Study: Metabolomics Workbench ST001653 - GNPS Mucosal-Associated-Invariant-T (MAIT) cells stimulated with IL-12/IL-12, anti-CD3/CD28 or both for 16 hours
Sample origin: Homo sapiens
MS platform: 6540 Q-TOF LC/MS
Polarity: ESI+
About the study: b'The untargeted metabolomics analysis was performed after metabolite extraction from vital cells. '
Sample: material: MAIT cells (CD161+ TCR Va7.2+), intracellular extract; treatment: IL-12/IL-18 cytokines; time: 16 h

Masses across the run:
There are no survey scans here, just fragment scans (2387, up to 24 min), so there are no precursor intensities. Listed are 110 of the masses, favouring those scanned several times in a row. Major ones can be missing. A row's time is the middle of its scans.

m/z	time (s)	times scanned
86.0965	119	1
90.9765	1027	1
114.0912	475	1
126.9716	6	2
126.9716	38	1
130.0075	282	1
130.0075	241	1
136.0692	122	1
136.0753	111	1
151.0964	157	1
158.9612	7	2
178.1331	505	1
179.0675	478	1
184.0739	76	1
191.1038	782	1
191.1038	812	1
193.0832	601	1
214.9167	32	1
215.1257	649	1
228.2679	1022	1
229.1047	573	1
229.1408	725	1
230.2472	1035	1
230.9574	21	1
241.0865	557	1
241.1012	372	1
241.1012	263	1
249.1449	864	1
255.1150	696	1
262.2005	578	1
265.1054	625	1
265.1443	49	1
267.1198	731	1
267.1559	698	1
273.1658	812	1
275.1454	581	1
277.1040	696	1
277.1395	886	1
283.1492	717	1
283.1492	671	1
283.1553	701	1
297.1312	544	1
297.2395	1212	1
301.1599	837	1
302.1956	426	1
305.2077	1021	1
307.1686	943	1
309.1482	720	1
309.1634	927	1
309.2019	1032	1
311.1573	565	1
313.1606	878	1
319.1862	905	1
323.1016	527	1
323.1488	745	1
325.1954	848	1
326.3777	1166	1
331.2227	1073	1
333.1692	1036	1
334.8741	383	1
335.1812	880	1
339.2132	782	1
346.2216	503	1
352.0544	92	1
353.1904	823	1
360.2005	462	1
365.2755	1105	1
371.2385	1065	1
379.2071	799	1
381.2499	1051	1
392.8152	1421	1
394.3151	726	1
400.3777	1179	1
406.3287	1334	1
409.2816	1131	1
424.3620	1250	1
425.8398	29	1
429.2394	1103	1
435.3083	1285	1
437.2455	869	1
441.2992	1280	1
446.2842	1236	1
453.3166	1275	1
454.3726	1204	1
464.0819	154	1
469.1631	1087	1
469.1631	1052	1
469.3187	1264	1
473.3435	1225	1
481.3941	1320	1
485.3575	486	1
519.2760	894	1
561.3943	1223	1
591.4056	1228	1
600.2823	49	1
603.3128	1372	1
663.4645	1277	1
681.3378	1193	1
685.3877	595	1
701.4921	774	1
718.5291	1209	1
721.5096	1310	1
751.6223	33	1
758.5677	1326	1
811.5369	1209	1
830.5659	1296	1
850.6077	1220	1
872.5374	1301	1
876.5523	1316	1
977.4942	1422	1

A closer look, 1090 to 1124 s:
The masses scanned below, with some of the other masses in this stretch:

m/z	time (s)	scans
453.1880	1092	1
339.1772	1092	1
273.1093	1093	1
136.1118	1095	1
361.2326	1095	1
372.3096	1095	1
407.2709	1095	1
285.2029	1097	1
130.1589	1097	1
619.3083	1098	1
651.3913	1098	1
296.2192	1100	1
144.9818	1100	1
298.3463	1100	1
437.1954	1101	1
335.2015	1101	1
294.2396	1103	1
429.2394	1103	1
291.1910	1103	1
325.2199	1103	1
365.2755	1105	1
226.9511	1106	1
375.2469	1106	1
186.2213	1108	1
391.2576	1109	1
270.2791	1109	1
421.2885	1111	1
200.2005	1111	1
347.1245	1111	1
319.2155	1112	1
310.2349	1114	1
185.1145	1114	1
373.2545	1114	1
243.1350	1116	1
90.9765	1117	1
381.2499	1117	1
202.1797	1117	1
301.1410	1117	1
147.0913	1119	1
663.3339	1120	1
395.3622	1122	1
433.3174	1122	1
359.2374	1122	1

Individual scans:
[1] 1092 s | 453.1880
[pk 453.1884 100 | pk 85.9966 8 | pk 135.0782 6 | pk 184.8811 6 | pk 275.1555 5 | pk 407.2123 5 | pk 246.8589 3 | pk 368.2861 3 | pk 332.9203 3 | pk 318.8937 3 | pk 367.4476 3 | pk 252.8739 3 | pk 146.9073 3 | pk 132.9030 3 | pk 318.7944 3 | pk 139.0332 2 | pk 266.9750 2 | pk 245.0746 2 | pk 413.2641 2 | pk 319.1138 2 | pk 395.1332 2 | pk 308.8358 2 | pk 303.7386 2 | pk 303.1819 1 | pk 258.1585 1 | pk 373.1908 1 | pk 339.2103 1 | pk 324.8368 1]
Tentative composition C24H30NaO7+.

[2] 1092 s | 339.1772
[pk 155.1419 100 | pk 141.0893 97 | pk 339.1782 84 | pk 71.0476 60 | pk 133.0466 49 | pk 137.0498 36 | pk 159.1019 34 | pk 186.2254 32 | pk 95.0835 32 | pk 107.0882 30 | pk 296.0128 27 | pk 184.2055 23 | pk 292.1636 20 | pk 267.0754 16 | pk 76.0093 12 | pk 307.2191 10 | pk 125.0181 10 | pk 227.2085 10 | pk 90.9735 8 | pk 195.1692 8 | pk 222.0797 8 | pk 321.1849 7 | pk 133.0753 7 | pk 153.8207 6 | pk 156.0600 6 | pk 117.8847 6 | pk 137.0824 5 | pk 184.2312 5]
No formula scored well. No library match.

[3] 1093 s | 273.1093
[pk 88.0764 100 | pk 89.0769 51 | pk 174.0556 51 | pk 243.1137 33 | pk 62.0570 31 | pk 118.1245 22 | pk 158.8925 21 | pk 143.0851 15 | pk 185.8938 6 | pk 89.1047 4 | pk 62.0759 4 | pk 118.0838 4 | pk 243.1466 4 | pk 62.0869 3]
No formula scored well. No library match.

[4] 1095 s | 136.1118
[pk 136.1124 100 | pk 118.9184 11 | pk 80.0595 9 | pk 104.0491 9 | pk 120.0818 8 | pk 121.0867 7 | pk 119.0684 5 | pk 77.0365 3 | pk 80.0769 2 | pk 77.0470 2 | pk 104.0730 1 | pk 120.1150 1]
Tentative composition C9H14N+.

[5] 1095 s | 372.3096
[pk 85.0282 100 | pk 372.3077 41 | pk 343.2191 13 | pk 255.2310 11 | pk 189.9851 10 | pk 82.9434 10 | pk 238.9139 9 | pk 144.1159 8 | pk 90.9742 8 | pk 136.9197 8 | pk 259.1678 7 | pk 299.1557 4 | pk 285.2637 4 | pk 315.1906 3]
Tentative composition C21H42NO4+.
Assigned peaks: m/z 85.0282 C4H5O2+; m/z 255.2310 C16H31O2+; m/z 372.3077 C21H42NO4+ (precursor)

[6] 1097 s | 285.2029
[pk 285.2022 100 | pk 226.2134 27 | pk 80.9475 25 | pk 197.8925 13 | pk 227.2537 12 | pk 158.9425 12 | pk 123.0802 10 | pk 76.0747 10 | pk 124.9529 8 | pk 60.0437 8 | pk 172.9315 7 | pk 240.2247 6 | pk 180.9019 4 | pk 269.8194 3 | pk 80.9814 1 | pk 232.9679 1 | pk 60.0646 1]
No formula scored well. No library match.

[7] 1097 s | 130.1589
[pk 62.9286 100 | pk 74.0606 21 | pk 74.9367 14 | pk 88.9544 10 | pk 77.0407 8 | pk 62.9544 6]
Tentative composition C8H20N+. Much of the strong signal is not assigned to this ion.

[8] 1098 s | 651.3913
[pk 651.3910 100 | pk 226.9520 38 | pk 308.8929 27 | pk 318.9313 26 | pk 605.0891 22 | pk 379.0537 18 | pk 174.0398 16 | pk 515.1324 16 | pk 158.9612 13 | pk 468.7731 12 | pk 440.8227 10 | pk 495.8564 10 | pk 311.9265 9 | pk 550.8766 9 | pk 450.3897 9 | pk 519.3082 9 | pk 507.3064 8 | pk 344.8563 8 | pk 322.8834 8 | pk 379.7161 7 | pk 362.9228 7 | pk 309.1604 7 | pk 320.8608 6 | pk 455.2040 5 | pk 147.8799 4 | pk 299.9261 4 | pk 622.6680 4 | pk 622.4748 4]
Ion formula C30H60NaO13+; adduct and structure open. Another ion of the same compound would help confirm this. Much of the strong signal is not assigned to this ion.

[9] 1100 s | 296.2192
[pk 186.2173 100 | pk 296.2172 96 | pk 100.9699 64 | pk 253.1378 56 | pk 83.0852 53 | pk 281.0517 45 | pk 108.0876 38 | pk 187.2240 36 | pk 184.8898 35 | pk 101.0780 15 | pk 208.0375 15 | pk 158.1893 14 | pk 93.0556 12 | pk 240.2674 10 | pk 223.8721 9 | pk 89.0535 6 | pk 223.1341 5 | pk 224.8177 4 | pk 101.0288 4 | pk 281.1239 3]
No formula scored well. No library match.

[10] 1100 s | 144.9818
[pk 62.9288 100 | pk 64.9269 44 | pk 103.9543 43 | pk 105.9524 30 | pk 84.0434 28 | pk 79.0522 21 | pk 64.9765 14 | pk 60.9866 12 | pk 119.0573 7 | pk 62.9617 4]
Reads as inorganic or metal-containing ion.

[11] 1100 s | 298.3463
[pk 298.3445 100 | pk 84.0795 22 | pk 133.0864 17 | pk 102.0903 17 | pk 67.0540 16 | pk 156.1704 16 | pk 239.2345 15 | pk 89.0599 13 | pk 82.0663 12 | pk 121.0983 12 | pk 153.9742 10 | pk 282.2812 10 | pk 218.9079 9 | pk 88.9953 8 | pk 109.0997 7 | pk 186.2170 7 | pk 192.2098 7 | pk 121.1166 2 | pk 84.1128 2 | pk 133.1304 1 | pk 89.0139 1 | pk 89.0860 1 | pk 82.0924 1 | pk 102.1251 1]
Tentative composition C20H44N+.

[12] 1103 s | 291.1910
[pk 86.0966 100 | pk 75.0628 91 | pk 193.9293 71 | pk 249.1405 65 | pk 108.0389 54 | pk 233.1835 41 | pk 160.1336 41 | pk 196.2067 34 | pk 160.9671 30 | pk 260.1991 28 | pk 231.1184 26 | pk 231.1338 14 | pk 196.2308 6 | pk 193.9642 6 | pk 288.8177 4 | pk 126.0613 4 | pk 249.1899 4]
No formula scored well. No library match.

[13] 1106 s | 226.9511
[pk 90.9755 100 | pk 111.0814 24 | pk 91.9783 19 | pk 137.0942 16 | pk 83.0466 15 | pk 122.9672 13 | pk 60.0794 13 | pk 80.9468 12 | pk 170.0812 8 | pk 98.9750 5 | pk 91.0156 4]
Reads as salt cluster ion. This scan alone may not settle the call.

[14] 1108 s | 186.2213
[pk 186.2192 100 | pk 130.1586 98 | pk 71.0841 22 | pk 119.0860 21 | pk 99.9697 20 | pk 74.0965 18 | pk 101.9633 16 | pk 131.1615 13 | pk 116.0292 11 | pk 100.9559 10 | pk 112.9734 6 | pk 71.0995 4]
Losses from the precursor: C4H8 to 130.1586. Tentative formulas, best first: C12H28N+, score 0.22. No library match.

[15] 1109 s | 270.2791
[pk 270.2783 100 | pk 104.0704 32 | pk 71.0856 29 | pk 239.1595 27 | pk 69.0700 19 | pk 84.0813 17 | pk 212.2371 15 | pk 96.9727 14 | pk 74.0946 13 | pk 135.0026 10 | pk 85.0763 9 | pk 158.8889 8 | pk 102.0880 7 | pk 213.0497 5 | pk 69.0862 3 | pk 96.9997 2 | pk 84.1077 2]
Ion formula C17H36NO+; adduct and structure open. This scan alone may not settle the call.

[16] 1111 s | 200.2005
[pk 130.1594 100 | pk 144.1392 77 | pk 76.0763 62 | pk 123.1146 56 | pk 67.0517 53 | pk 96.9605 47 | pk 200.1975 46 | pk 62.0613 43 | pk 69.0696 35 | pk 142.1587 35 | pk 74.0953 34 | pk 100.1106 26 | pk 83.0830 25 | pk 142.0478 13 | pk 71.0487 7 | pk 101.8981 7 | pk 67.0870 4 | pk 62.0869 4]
Tentative composition C12H26NO+.

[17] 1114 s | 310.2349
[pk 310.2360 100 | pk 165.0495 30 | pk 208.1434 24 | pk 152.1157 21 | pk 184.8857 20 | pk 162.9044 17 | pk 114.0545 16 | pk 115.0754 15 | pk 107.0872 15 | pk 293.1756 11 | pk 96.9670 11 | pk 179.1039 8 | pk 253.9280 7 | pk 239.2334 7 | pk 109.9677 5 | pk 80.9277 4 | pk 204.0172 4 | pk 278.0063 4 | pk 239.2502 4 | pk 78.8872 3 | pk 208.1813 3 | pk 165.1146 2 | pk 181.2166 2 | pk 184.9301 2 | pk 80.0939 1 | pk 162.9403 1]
Tentative composition C16H33NNaO3+. Another ion of the same compound would help confirm this.

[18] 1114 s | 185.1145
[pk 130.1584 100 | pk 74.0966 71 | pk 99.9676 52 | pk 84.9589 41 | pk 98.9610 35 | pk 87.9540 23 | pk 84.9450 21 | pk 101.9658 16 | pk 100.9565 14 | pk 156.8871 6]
No formula scored well. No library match.

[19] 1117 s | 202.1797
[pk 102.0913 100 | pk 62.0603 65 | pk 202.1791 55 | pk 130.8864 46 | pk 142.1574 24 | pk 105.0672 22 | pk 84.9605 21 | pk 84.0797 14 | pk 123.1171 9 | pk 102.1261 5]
Likely 4-Hydroxy-1-(2-hydroxyethyl)-2,2,6,6-tetramethylpiperidine, CC1(C)CC(O)CC(C)(C)N1CCO (C11H23NO2, [M+H]+). This scan alone may not settle the call.
Structure candidates for C11H23NO2 [M+H]+, most likely first: 4-Hydroxy-1-(2-hydroxyethyl)-2,2,6,6-tetramethylpiperidine, CC1(C)CC(O)CC(C)(C)N1CCO, p=0.76; none of these, p=0.24
Assigned peaks: m/z 62.0603 C2H8NO+; m/z 102.0913 C5H12NO+; m/z 123.1171 C9H15+; m/z 202.1791 C11H24NO2+ (precursor)

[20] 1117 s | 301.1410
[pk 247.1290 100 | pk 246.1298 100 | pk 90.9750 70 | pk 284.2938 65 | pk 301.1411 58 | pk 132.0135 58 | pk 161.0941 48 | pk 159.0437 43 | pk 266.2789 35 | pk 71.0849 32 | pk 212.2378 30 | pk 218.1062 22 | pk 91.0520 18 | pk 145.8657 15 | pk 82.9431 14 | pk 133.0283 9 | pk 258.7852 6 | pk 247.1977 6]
Tentative composition C16H22NaO4+. This scan alone may not settle the call. Much of the strong signal is not assigned to this ion.

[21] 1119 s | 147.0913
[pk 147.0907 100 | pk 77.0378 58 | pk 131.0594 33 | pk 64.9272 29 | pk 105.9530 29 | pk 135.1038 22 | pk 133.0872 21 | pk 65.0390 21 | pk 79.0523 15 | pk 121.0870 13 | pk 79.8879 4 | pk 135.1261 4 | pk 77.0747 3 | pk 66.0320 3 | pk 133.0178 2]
[M+H]+ of C9H10N2; a weak lead is Dimethylbenzimidazole, Cc1cc2nc[nH]c2cc1C or something close to it.

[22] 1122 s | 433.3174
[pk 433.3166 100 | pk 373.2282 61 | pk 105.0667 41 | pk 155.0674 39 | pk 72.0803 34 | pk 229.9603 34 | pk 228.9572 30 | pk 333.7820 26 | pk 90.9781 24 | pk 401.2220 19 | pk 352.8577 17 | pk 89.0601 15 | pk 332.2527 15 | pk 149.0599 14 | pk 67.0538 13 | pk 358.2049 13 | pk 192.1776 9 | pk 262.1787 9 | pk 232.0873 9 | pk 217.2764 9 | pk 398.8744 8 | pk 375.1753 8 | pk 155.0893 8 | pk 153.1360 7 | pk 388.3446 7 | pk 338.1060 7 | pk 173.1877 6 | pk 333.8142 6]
No formula scored well. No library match.

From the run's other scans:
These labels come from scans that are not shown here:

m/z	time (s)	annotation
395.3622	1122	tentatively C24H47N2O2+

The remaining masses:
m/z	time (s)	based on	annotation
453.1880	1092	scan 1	tentatively C24H30NaO7+
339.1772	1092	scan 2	unknown
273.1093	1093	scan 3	unknown
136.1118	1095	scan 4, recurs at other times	tentatively C9H14N+ (perhaps background, or a peak's tail)
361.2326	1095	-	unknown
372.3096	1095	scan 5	tentatively C21H42NO4+
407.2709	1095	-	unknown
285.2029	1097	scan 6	unknown
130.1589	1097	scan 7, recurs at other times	tentatively C8H20N+ (the spectrum may be mixed) (perhaps background, or a peak's tail)
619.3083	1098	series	likely a PEG-type polymer or detergent, one of a series with steps of C2H4O
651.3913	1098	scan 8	probably C30H60NaO13+ (the spectrum may be mixed)
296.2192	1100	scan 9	unknown
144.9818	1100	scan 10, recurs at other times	probably an inorganic or metal-containing ion (perhaps background, or a peak's tail)
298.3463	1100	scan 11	tentatively C20H44N+
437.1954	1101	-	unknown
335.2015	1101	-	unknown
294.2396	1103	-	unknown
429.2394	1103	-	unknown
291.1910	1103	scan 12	unknown
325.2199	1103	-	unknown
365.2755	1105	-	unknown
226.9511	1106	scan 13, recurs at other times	probably a salt cluster ion (perhaps background, or a peak's tail)
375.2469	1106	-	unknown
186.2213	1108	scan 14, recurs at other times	unknown (perhaps background, or a peak's tail)
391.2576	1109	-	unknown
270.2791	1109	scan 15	probably C17H36NO+
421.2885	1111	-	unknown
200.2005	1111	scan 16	tentatively C12H26NO+
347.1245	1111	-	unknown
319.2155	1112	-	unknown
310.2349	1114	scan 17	tentatively C16H33NNaO3+
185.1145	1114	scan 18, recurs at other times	unknown (perhaps background, or a peak's tail)
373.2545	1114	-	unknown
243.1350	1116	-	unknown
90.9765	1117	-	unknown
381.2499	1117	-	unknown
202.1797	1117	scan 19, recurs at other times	likely 4-Hydroxy-1-(2-hydroxyethyl)-2,2,6,6-tetramethylpiperidine, C11H23NO2 [M+H]+, usually a lab contaminant (perhaps background, or a peak's tail)
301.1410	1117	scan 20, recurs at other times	tentatively C16H22NaO4+ (the spectrum may be mixed) (perhaps background, or a peak's tail)
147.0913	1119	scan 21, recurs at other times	tentatively Dimethylbenzimidazole or an isomer, C9H10N2 [M+H]+ (perhaps background, or a peak's tail)
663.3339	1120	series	likely a PEG-type polymer or detergent, one of a series with steps of C2H4O
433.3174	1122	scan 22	unknown
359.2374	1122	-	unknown